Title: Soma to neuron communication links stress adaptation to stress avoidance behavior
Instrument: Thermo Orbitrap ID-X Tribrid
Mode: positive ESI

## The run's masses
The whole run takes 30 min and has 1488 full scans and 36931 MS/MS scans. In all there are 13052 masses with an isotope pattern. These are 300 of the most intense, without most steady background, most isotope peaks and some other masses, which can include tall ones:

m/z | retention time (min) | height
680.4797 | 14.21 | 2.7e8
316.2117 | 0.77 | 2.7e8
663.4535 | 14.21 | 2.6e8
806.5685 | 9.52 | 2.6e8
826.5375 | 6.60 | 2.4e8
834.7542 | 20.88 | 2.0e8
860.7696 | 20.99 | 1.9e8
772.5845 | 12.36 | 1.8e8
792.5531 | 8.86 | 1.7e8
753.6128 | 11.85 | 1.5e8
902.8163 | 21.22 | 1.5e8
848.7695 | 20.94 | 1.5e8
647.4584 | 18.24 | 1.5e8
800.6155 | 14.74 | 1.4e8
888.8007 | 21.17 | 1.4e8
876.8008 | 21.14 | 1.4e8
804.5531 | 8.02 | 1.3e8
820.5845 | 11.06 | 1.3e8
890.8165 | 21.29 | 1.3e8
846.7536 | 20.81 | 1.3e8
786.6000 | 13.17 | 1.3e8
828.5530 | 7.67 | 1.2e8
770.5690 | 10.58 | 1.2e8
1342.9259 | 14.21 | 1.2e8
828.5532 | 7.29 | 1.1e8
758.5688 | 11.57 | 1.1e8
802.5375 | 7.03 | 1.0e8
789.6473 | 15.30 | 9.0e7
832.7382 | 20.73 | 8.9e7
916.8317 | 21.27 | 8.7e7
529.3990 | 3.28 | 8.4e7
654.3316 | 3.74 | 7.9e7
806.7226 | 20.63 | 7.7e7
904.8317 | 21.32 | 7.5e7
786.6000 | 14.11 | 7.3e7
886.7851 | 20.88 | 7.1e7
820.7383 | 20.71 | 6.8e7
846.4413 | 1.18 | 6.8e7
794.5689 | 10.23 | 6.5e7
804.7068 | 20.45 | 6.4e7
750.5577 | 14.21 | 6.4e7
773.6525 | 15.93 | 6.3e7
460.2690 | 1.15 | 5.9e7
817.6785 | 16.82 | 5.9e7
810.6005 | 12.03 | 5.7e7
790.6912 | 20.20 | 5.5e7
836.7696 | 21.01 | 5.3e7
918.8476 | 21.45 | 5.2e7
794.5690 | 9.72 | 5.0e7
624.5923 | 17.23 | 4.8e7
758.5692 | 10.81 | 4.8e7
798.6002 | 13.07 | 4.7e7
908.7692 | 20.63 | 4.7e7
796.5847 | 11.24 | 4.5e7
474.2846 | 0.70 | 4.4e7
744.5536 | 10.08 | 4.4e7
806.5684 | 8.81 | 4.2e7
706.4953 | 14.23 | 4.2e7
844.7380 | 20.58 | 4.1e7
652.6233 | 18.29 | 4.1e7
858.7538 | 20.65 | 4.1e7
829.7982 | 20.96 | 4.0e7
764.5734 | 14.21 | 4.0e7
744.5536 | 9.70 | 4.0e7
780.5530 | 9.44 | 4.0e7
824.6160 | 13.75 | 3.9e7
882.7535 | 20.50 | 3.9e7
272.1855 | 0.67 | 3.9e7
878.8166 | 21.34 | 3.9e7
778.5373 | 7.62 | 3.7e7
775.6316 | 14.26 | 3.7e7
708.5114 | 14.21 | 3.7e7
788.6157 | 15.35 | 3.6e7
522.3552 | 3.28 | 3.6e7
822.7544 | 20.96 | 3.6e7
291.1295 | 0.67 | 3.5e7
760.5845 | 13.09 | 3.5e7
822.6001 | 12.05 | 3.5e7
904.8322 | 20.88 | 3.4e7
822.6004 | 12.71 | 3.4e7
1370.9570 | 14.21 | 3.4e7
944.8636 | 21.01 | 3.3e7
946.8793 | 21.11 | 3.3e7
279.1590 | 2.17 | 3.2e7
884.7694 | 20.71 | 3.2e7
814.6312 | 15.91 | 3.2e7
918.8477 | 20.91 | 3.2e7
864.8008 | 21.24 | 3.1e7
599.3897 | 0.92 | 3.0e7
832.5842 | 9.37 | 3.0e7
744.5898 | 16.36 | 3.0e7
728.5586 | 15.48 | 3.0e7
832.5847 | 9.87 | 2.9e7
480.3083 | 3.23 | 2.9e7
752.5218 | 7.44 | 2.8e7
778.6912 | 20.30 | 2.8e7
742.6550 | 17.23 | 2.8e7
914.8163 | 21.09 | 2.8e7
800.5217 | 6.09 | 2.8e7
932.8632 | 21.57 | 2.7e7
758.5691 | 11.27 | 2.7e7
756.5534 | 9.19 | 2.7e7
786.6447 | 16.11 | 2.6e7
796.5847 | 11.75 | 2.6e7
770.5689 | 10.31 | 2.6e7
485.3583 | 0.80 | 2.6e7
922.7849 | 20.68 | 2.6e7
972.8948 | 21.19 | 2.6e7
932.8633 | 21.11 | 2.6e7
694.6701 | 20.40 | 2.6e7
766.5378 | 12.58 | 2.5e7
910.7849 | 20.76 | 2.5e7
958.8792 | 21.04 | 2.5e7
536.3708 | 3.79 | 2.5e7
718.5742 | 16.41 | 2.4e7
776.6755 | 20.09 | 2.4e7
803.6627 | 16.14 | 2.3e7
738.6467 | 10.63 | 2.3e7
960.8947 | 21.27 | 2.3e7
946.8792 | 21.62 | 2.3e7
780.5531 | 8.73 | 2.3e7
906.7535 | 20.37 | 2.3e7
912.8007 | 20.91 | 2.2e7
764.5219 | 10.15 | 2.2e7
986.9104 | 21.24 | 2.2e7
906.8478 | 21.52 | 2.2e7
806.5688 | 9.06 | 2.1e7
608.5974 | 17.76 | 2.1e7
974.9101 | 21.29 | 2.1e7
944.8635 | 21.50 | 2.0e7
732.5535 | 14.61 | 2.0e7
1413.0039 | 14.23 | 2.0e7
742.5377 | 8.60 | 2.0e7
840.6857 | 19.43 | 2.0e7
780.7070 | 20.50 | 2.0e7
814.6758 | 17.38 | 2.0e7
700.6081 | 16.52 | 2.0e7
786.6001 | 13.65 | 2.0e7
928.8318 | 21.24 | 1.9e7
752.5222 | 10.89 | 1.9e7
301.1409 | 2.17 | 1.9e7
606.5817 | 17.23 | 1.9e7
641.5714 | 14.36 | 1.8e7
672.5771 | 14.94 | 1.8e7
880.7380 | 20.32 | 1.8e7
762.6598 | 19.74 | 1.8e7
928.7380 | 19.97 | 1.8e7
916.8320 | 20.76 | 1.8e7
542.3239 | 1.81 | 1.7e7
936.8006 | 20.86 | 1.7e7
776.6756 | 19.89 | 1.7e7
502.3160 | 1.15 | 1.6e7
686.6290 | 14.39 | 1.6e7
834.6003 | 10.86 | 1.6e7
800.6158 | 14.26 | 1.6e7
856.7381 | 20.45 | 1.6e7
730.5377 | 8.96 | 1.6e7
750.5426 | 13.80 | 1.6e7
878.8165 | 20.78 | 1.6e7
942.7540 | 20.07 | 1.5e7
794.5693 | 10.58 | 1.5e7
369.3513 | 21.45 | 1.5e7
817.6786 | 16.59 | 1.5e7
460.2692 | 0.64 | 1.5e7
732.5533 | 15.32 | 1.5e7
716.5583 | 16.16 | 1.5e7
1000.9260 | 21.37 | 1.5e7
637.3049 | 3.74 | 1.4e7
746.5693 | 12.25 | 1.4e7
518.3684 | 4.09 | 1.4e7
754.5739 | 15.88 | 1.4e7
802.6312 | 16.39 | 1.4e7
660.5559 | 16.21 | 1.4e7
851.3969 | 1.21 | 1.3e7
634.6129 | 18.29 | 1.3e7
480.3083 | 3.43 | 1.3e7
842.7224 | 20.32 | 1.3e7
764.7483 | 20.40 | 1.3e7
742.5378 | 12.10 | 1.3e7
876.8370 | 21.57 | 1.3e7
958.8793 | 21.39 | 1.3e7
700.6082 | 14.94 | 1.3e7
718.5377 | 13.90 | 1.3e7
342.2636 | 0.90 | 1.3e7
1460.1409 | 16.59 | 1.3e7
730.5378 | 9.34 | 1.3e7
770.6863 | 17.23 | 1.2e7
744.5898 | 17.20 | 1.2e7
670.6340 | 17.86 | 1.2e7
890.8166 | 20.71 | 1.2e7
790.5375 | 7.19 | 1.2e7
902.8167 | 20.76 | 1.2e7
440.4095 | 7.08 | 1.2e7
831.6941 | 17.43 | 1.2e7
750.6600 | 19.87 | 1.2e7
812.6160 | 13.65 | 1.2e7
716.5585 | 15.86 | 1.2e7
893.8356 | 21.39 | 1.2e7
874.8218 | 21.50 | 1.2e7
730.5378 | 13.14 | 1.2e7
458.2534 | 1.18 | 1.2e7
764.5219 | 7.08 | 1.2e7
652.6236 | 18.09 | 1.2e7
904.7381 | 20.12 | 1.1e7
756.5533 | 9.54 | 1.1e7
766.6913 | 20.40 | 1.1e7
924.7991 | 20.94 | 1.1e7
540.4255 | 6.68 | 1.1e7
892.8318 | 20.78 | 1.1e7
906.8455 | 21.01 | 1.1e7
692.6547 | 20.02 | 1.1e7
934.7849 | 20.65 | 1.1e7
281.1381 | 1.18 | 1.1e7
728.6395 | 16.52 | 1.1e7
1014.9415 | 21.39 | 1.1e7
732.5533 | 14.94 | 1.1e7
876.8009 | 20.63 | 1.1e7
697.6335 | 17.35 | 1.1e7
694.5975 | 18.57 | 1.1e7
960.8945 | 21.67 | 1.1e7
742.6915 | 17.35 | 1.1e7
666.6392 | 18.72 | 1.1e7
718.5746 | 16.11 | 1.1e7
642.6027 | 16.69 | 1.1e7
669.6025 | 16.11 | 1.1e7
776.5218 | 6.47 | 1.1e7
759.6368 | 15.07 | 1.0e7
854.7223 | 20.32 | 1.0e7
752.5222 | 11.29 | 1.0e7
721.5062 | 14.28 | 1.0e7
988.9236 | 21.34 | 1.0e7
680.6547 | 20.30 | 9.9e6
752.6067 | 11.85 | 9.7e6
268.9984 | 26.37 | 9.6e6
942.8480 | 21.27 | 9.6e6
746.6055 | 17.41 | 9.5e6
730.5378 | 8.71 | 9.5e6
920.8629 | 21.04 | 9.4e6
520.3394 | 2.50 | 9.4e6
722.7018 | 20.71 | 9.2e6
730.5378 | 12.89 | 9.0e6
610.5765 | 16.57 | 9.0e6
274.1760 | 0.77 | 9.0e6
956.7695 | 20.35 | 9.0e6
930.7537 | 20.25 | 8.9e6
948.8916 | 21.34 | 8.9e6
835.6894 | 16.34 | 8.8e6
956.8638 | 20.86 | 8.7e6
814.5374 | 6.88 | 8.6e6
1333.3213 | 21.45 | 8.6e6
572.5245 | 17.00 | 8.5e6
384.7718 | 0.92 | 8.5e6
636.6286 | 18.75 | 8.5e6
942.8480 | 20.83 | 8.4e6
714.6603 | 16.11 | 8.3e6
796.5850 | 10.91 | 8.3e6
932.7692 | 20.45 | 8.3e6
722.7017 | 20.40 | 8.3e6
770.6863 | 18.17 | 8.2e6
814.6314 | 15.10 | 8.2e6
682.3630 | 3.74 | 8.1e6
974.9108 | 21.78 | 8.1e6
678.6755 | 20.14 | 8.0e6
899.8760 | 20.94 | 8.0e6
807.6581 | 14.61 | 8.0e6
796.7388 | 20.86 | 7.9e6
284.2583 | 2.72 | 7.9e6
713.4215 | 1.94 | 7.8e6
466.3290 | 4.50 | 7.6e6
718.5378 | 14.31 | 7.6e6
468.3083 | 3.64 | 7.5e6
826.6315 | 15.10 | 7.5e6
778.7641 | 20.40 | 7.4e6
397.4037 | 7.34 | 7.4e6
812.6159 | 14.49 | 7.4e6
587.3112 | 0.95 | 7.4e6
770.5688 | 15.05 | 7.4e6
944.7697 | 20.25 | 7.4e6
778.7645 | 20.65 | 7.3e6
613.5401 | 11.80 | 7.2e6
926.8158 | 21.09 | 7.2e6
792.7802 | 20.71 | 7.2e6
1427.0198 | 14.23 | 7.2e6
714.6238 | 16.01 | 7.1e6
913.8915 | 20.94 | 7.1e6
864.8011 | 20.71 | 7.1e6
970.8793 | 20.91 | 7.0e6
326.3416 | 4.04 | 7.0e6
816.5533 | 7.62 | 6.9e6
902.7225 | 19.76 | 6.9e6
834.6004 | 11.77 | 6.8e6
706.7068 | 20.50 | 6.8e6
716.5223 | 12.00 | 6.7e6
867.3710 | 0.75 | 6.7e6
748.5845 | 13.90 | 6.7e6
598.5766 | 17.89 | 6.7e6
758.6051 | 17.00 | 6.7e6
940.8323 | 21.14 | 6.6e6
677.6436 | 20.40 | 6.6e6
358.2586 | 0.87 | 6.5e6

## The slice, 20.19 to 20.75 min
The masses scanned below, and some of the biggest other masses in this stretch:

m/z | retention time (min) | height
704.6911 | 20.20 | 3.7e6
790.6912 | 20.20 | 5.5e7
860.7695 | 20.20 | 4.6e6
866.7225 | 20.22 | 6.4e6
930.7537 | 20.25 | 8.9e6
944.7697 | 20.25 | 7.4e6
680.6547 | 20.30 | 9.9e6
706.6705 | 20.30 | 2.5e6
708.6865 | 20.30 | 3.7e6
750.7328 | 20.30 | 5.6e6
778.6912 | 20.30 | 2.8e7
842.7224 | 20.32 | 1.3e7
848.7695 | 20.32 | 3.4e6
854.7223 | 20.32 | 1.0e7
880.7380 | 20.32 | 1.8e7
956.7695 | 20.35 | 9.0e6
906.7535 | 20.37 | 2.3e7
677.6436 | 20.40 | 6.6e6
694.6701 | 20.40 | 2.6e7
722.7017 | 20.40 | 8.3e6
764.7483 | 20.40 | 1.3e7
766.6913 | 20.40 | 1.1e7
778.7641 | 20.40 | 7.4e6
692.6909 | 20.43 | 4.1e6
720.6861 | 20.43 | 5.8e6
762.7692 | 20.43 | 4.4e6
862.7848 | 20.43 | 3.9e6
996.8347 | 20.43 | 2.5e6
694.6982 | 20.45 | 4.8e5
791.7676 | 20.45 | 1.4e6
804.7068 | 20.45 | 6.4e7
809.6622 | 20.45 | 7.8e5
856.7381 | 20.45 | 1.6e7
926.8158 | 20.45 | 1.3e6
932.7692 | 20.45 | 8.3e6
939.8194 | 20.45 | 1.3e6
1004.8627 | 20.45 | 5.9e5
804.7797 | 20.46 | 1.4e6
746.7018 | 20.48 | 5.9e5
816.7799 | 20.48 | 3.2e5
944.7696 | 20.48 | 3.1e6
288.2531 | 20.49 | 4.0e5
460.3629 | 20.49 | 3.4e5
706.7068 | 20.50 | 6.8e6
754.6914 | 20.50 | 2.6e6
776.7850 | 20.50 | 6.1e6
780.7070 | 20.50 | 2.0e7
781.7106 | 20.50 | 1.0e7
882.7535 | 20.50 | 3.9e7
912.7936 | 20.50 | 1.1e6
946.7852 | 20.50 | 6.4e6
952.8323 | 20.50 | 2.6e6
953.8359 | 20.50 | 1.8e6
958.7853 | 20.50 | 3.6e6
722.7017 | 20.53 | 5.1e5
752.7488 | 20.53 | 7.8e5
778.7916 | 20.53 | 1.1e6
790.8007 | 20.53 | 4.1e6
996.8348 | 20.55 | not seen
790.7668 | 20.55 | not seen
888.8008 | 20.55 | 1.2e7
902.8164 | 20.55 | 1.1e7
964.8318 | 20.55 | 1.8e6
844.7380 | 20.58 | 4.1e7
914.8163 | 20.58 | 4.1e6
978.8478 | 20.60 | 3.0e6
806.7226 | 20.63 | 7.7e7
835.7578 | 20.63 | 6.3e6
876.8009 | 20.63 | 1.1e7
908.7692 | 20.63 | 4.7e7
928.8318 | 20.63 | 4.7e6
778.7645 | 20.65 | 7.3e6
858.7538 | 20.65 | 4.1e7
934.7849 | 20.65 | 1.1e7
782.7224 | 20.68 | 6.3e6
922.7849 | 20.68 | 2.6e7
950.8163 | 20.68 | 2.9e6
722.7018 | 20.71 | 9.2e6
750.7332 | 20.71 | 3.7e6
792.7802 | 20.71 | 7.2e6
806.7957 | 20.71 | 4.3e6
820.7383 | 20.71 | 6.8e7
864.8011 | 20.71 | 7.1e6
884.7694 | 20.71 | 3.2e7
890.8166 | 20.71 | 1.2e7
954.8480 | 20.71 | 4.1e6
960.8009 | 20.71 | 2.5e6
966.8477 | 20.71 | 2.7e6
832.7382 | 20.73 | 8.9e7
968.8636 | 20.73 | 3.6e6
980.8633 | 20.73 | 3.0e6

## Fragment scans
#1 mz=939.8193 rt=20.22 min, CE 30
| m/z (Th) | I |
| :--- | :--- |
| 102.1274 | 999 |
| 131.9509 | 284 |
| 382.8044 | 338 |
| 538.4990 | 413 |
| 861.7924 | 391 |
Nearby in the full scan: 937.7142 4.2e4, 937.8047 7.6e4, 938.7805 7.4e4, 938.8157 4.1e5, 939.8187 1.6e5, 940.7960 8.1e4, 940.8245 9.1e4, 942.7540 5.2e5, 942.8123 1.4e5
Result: Tentative composition C60H108NO6+. The selected precursor is its M+1 isotope peak. (p = 0.69)

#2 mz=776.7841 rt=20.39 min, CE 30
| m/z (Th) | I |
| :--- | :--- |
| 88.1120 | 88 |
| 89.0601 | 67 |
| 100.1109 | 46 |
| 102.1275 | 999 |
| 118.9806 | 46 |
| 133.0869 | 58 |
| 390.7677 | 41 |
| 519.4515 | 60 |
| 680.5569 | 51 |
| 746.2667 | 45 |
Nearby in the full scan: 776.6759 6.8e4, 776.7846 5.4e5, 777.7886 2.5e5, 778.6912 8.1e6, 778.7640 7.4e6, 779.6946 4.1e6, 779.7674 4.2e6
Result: By mass alone: 102.1275 C6H16N+, 88.1120 C5H14N+.

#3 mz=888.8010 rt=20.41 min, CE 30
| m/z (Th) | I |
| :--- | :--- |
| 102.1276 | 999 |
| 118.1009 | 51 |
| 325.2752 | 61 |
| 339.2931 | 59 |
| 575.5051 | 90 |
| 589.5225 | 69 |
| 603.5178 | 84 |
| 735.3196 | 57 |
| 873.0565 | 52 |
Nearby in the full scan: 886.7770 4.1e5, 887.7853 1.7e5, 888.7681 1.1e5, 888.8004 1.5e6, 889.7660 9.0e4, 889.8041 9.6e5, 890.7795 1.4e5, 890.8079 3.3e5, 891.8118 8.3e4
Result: The ion is C56H106NO6+. This scan alone may not settle the call. (p = 0.92)

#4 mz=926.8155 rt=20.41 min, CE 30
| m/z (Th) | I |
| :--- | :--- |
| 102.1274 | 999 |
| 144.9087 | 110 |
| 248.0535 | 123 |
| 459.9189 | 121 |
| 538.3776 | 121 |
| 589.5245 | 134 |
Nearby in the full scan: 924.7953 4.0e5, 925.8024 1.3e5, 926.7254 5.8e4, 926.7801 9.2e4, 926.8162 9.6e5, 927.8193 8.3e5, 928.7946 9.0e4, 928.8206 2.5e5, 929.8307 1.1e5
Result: Tentative composition C59H108NO6+. (p = 0.58)

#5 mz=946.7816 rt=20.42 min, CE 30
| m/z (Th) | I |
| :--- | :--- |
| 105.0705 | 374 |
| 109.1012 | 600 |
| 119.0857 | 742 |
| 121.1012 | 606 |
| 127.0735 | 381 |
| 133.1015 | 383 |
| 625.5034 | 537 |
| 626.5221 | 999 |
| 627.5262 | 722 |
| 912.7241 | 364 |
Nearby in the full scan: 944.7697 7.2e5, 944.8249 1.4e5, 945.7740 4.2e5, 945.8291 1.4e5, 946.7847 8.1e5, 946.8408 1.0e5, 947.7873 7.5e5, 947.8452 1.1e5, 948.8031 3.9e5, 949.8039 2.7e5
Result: Tentative composition C59H105NNaO6+. Another ion of the same compound would help confirm this. (p = 0.64).
Peak formulas, by exact mass: m/z 105.0705 C8H9+; m/z 109.1012 C8H13+; m/z 119.0857 C9H11+; m/z 121.1012 C9H13+; m/z 127.0735 C5H12NaO2+; m/z 133.1015 C10H13+; m/z 626.5221 C39H71NaO4+•

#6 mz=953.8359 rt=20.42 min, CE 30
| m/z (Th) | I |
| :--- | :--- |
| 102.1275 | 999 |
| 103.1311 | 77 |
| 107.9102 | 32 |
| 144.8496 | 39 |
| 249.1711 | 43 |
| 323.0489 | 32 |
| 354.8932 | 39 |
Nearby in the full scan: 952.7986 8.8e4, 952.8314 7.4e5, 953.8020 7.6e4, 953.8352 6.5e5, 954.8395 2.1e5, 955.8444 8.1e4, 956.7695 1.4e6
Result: Tentative composition C61H110NO6+. The selected precursor is its M+1 isotope peak. (p = 0.87)

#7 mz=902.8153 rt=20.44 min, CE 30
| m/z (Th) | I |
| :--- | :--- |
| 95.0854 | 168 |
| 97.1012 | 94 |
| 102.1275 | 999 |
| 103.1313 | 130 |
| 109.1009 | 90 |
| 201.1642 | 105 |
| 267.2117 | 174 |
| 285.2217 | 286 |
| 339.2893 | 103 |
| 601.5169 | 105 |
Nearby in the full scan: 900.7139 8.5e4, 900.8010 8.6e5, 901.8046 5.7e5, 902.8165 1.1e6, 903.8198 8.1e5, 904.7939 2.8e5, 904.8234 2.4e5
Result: Tentative composition C57H108NO6+. (p = 0.84).
Peak formulas, by exact mass: m/z 95.0854 C7H11+; m/z 97.1012 C7H13+; m/z 109.1009 C8H13+; m/z 201.1642 C15H21+; m/z 339.2893 C21H39O3+; m/z 601.5169 C39H69O4+

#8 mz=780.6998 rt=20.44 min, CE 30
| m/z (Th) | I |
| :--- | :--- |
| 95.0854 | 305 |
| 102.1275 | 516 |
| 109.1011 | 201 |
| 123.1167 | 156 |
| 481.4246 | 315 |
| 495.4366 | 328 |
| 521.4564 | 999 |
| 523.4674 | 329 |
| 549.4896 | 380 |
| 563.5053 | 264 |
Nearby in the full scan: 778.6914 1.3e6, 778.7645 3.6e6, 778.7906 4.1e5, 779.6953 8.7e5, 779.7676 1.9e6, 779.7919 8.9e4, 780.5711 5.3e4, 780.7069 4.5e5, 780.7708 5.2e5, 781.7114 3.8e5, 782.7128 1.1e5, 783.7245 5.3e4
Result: By mass alone: 123.1167 C9H15+, 109.1011 C8H13+, 102.1275 C6H16N+, 95.0854 C7H11+. The spectrum may be mixed.

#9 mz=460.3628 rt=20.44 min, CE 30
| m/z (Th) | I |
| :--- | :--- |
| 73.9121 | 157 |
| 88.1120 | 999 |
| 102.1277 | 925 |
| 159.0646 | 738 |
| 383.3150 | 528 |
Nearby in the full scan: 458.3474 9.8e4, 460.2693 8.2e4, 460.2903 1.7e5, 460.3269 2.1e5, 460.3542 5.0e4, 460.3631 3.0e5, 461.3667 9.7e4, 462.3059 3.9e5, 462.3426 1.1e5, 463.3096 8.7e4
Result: Tentative composition C25H50NO6+. (p = 0.72) The spectrum may be mixed.
Peak formulas, by exact mass: m/z 159.0646 C7H11O4+; m/z 383.3150 C23H43O4+ (loss of C2H7NO2)

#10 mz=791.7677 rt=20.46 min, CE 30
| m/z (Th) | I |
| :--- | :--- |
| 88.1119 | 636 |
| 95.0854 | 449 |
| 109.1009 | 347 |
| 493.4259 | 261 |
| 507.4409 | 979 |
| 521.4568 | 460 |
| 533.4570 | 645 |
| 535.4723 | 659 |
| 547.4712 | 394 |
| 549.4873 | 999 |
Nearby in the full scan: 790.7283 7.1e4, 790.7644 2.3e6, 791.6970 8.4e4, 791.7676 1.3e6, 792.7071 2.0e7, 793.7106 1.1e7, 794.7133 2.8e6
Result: By mass alone: 109.1009 C8H13+, 95.0854 C7H11+, 88.1119 C5H14N+.

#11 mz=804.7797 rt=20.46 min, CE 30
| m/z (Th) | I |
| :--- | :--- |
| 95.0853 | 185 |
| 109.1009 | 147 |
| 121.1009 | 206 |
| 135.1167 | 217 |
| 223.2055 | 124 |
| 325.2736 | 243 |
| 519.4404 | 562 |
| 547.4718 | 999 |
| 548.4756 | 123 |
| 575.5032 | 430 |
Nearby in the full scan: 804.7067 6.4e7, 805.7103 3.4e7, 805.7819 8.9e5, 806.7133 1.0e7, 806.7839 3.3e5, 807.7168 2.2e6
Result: By mass alone: 135.1167 C10H15+, 121.1009 C9H13+, 109.1009 C8H13+, 95.0853 C7H11+. The spectrum may be mixed.

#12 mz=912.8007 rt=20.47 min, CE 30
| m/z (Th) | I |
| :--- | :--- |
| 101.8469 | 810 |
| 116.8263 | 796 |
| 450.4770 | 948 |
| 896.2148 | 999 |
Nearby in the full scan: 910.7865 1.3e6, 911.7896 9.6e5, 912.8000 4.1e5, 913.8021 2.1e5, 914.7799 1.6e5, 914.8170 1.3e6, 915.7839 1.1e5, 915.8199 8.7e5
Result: Tentative composition C58H106NO6+. This scan alone may not settle the call. Much of the strong signal is not assigned to this ion.

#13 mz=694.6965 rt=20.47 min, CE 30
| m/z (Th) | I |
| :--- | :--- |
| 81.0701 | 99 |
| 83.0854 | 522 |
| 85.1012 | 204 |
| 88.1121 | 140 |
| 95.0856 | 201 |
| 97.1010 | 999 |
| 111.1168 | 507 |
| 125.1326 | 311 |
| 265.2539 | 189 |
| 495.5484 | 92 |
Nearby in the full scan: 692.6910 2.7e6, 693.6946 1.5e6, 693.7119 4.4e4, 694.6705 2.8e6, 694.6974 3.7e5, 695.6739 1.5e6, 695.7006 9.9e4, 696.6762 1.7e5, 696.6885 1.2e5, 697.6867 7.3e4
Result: Tentative composition C45H90NO3+. The selected precursor is its M+2 isotope peak. (p = 0.52) The spectrum may be mixed.

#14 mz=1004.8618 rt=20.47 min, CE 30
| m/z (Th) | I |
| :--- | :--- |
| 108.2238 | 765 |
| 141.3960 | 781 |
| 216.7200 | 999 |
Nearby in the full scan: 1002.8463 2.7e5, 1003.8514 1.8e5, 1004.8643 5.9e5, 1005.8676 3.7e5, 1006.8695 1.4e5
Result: Tentative composition C65H114NO6+. This scan alone may not settle the call. Much of the strong signal is not assigned to this ion.

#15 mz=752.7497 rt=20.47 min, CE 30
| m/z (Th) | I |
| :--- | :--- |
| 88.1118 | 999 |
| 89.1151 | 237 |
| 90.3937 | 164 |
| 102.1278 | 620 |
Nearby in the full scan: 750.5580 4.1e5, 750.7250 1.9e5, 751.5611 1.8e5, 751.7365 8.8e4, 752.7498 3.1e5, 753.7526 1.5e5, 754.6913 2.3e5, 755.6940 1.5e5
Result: Tentative composition C48H98NO4+. This scan alone may not settle the call. (p = 0.70)

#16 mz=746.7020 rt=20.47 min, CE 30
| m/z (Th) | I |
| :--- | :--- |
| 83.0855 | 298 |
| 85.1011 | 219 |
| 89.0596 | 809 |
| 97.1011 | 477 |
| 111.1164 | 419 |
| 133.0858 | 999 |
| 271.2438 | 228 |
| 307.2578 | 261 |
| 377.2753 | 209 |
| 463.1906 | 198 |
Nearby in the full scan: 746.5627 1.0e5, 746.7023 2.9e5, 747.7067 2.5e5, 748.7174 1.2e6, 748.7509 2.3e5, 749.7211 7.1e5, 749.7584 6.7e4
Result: By mass alone: 133.0858 C6H13O3+, 111.1164 C8H15+, 97.1011 C7H13+, 89.0596 C4H9O2+, 85.1011 C6H13+, 83.0855 C6H11+. Possible markers: 133.0858 (polyethylene glycol unit), 89.0596 (polyethylene glycol unit).

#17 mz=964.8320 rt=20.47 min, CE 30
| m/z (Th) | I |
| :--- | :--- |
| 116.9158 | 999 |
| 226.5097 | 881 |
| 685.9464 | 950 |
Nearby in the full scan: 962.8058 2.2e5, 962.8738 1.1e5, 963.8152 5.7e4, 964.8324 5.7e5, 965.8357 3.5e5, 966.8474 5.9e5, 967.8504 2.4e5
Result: Tentative composition C62H110NO6+. This scan alone may not settle the call. Much of the strong signal is not assigned to this ion.

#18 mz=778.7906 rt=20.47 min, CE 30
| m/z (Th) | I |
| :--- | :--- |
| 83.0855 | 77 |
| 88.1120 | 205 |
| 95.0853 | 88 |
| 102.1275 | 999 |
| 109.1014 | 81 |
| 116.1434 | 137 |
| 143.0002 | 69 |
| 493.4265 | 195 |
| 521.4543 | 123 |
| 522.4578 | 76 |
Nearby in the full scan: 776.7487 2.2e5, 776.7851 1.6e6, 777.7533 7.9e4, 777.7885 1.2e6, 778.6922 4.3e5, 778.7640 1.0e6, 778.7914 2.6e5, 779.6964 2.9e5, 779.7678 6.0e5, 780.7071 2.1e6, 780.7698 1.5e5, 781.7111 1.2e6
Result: By mass alone: 116.1434 C7H18N+, 109.1014 C8H13+, 102.1275 C6H16N+, 95.0853 C7H11+, 88.1120 C5H14N+, 83.0855 C6H11+. The spectrum may be mixed.

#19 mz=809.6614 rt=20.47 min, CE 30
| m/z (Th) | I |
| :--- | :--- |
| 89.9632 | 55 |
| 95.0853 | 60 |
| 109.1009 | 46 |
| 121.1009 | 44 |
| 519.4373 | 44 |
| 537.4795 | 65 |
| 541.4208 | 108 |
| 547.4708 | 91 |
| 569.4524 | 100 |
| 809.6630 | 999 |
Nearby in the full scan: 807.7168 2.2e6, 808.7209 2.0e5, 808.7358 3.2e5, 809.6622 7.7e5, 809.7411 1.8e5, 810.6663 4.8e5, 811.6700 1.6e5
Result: Tentative composition C50H90NaO6+.
Peak formulas, by exact mass: m/z 95.0853 C7H11+; m/z 109.1009 C8H13+; m/z 121.1009 C9H13+; m/z 519.4373 C31H60NaO4+; m/z 541.4208 C33H58NaO4+; m/z 547.4708 C35H63O4+; m/z 569.4524 C35H62NaO4+; m/z 809.6630 C50H90NaO6+ precursor

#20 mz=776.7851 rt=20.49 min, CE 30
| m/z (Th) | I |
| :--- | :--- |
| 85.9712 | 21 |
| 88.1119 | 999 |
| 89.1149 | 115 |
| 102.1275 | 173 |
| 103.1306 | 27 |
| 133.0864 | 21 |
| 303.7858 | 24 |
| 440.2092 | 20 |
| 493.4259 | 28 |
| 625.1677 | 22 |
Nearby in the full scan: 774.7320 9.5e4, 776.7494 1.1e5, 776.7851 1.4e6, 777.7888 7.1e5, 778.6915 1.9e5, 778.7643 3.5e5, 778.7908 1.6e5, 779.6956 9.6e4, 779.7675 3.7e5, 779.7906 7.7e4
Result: By mass alone: 102.1275 C6H16N+, 88.1119 C5H14N+.

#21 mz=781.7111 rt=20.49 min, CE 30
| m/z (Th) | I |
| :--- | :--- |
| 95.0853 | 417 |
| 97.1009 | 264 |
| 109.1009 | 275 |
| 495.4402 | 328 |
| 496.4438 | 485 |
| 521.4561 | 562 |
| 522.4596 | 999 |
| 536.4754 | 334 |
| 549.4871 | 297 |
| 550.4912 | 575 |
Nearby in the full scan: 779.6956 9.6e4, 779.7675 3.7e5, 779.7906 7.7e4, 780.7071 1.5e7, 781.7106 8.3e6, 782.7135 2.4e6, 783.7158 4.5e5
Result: The ion is C48H94NO6+. (p = 0.98) Likely class: Glycerolipids. The selected precursor is its M+1 isotope peak.

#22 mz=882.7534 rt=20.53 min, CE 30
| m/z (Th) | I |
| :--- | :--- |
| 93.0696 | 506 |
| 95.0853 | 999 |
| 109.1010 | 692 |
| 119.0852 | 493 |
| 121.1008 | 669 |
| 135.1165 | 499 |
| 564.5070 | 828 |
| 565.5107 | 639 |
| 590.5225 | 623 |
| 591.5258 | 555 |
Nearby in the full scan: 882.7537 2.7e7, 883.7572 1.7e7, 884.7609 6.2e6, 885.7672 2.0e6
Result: Tentative composition C56H100NO6+.
Peak formulas, by exact mass: m/z 93.0696 C7H9+; m/z 95.0853 C7H11+; m/z 109.1010 C8H13+; m/z 119.0852 C9H11+; m/z 121.1008 C9H13+; m/z 135.1165 C10H15+

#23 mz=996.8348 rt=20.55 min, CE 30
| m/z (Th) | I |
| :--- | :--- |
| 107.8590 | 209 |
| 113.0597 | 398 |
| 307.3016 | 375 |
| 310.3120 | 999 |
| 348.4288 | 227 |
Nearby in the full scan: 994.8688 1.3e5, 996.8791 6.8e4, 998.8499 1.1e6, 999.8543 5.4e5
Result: Tentative composition C59H115NO8P+.

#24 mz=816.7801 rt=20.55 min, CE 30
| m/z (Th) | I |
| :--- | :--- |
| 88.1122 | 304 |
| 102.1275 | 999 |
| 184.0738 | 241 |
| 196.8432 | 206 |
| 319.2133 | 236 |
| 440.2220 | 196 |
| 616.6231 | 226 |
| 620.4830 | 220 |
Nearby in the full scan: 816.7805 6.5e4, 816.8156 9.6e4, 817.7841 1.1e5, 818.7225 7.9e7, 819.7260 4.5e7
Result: By mass alone: 102.1275 C6H16N+, 88.1122 C5H14N+. The spectrum may be mixed.

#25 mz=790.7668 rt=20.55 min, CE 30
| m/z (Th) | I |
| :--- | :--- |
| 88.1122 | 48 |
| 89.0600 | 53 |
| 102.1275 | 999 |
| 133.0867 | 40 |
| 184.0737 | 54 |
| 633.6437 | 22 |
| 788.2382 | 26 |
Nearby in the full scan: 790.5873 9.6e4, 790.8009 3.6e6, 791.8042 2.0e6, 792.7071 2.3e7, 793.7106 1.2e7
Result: By mass alone: 102.1275 C6H16N+, 89.0600 C4H9O2+.

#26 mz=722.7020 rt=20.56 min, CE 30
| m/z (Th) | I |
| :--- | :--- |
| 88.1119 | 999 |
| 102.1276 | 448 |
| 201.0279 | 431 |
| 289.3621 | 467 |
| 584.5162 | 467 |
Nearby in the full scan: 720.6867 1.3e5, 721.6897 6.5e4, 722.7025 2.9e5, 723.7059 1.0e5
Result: Tentative composition C46H92NO4+. This scan alone may not settle the call. (p = 0.84)

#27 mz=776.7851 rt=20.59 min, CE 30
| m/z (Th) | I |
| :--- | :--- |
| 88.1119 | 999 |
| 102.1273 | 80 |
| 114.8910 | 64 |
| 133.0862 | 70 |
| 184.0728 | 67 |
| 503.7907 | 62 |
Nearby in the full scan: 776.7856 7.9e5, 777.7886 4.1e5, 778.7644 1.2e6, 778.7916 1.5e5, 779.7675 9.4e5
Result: By mass alone: 102.1273 C6H16N+, 88.1119 C5H14N+.

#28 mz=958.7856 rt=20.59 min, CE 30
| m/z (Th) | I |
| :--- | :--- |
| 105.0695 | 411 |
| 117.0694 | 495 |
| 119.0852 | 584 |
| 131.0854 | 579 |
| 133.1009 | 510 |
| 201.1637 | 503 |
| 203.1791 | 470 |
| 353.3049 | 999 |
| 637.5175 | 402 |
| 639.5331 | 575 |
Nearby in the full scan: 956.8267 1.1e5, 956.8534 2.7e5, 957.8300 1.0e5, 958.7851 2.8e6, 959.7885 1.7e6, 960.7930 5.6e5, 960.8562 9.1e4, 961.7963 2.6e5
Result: triacylglycerol; TG 59:10; C62H100O6; [M+NH4]+.
Peak formulas, by exact mass: m/z 105.0695 C8H9+; m/z 117.0694 C9H9+; m/z 119.0852 C9H11+; m/z 131.0854 C10H11+; m/z 133.1009 C10H13+; m/z 201.1637 C15H21+; m/z 203.1791 C15H23+; m/z 353.3049 C22H41O3+; m/z 637.5175 C42H69O4+; m/z 639.5331 C42H71O4+

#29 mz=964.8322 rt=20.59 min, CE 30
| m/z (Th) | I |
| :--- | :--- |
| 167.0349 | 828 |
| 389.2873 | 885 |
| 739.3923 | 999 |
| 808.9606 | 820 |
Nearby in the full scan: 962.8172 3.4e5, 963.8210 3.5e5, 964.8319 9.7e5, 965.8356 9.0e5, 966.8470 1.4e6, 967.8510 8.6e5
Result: Tentative composition C62H110NO6+. Much of the strong signal is not assigned to this ion.

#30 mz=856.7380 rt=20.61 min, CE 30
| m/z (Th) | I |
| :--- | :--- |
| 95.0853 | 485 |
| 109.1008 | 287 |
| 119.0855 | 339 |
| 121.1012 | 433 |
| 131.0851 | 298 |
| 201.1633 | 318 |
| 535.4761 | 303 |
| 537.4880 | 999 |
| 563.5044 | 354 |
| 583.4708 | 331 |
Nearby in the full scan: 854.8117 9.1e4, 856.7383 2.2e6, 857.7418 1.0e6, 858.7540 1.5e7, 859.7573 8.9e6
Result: The ion is C54H98NO6+. (p = 0.99). Likely class: Glycerolipids.
Peak formulas, by exact mass: m/z 95.0853 C7H11+; m/z 109.1008 C8H13+; m/z 119.0855 C9H11+; m/z 121.1012 C9H13+; m/z 131.0851 C10H11+; m/z 201.1633 C15H21+; m/z 537.4880 C34H65O4+; m/z 563.5044 C39H65NO+•; m/z 583.4708 C38H63O4+

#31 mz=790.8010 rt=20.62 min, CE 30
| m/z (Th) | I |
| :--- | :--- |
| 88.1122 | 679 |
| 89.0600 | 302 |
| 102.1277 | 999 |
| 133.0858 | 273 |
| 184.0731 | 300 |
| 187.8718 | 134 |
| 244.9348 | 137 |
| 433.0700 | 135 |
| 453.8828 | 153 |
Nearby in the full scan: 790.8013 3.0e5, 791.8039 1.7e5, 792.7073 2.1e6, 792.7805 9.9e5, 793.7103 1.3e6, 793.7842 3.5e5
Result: By mass alone: 133.0858 C6H13O3+, 102.1277 C6H16N+, 89.0600 C4H9O2+, 88.1122 C5H14N+. Possible markers: 133.0858 (polyethylene glycol unit), 89.0600 (polyethylene glycol unit).

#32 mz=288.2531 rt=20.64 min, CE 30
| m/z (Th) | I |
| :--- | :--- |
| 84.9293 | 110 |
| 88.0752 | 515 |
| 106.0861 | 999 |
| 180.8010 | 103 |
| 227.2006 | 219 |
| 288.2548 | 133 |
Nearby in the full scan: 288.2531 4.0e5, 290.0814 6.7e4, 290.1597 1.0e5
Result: [M+H]+ of C16H33NO3: Lauryl diethanolamide, CCCCCCCCCCCC(=O)N(CCO)CCO, or an isomer much like it. (p = 0.98).
Peak formulas, by exact mass: m/z 88.0752 C4H10NO+; m/z 106.0861 C4H12NO2+; m/z 227.2006 C14H27O2+ (loss of C2H7NO); m/z 288.2548 C16H34NO3+ precursor
Candidates for C16H33NO3 [M+H]+, with the chance of each: Lauryl diethanolamide, CCCCCCCCCCCC(=O)N(CCO)CCO: 16%; not listed: 84%

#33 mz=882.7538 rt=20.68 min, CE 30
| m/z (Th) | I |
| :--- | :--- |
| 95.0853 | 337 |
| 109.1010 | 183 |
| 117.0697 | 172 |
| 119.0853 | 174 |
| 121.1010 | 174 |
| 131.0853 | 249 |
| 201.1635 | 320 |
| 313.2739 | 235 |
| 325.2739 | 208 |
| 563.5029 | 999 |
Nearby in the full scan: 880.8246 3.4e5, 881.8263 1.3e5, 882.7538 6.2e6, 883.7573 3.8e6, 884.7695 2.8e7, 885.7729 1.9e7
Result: Tentative composition C56H100NO6+.
Peak formulas, by exact mass: m/z 95.0853 C7H11+; m/z 109.1010 C8H13+; m/z 117.0697 C9H9+; m/z 119.0853 C9H11+; m/z 121.1010 C9H13+; m/z 131.0853 C10H11+; m/z 201.1635 C15H21+; m/z 313.2739 C19H37O3+; m/z 325.2739 C20H37O3+; m/z 563.5029 C36H67O4+

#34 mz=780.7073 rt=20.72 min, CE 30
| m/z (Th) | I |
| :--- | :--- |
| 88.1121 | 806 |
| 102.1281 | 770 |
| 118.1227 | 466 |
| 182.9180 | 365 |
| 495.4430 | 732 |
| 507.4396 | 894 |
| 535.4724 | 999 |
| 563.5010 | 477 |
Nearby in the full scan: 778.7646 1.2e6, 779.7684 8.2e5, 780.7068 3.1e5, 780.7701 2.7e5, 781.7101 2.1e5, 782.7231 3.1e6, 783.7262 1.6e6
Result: The ion is C48H94NO6+. (p = 0.99).
Peak formulas, by exact mass: m/z 507.4396 C32H59O4+; m/z 535.4724 C34H63O4+; m/z 563.5010 C36H67O4+

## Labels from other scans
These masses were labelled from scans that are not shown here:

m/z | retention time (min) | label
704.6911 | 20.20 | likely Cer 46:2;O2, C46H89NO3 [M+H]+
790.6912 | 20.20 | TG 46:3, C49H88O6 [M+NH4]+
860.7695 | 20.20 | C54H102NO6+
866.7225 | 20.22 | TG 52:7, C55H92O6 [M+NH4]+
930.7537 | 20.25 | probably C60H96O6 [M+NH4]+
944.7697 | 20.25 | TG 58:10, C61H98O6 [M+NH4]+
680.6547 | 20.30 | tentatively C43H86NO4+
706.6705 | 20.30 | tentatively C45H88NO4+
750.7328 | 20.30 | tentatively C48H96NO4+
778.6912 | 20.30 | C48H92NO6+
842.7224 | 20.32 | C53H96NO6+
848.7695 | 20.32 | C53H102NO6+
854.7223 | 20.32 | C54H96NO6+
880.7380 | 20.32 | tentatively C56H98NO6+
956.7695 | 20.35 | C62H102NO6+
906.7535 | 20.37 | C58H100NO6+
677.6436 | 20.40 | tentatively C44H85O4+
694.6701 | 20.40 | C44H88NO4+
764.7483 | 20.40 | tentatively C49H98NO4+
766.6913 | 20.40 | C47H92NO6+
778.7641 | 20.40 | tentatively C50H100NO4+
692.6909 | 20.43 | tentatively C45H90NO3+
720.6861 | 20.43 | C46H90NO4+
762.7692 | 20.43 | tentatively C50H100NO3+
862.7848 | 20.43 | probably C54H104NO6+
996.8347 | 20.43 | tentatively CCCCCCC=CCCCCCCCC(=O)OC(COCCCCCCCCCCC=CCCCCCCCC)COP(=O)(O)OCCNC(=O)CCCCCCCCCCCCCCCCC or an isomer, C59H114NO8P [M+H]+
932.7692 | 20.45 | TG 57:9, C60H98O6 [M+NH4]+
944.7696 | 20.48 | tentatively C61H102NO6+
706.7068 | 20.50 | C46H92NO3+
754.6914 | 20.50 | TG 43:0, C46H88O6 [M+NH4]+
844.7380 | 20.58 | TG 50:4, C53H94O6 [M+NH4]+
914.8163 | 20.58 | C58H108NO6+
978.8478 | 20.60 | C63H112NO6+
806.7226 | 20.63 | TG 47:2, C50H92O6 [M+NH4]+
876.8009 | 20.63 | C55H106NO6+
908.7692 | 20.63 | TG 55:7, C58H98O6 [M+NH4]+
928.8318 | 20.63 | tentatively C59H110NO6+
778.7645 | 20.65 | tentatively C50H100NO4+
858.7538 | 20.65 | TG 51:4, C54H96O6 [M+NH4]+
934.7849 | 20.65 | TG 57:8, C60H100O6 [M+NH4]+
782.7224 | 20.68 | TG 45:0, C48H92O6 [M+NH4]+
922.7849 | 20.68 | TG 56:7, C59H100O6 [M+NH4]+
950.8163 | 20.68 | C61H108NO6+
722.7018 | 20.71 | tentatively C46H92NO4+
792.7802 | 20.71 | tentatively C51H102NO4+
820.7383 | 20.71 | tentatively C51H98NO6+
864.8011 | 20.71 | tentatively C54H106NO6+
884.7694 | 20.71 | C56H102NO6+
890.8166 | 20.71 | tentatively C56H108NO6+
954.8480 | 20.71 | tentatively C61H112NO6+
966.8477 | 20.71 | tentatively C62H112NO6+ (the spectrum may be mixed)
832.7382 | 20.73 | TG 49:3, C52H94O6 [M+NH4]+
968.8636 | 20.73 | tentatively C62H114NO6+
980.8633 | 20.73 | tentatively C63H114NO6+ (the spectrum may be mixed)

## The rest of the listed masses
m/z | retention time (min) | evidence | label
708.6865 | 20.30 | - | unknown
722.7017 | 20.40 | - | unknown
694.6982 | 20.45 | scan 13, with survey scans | probably an isotope peak of 692.6909
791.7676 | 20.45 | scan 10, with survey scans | probably an isotope peak of 790.7645
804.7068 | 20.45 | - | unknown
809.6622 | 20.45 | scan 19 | tentatively C50H90NaO6+
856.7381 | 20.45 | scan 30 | C54H98NO6+
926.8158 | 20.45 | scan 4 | tentatively C59H108NO6+
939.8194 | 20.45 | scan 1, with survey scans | probably an isotope peak of 938.8163
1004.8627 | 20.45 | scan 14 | tentatively C65H114NO6+ (the spectrum may be mixed)
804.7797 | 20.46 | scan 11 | unknown
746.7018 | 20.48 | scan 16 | unknown
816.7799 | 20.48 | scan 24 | unknown
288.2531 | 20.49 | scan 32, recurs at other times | Lauryl diethanolamide or an isomer, C16H33NO3 [M+H]+, usually a lab contaminant (perhaps background, or a peak's tail)
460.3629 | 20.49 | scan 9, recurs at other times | tentatively C25H50NO6+ (the spectrum may be mixed) (perhaps background, or a peak's tail)
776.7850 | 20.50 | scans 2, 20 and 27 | unknown
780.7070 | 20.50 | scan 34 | C48H94NO6+
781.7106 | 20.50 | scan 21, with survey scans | probably an isotope peak of 780.7070
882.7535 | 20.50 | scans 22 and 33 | tentatively C56H100NO6+
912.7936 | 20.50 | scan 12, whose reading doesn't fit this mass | unknown
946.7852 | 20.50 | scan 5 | tentatively C59H105NNaO6+
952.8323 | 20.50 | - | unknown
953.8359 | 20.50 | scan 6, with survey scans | probably an isotope peak of 952.8323
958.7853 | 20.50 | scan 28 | TG 59:10, C62H100O6 [M+NH4]+
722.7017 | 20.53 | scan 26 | tentatively C46H92NO4+
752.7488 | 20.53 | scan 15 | tentatively C48H98NO4+
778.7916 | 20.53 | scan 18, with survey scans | probably an isotope peak of 776.7850
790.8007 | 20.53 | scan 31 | unknown
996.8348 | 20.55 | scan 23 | tentatively C59H115NO8P+ (not in the survey scan, so doubtful)
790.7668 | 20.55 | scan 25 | unknown
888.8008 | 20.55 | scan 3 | probably C56H106NO6+
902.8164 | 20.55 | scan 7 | tentatively C57H108NO6+
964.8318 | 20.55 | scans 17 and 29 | tentatively C62H110NO6+ (the spectrum may be mixed)
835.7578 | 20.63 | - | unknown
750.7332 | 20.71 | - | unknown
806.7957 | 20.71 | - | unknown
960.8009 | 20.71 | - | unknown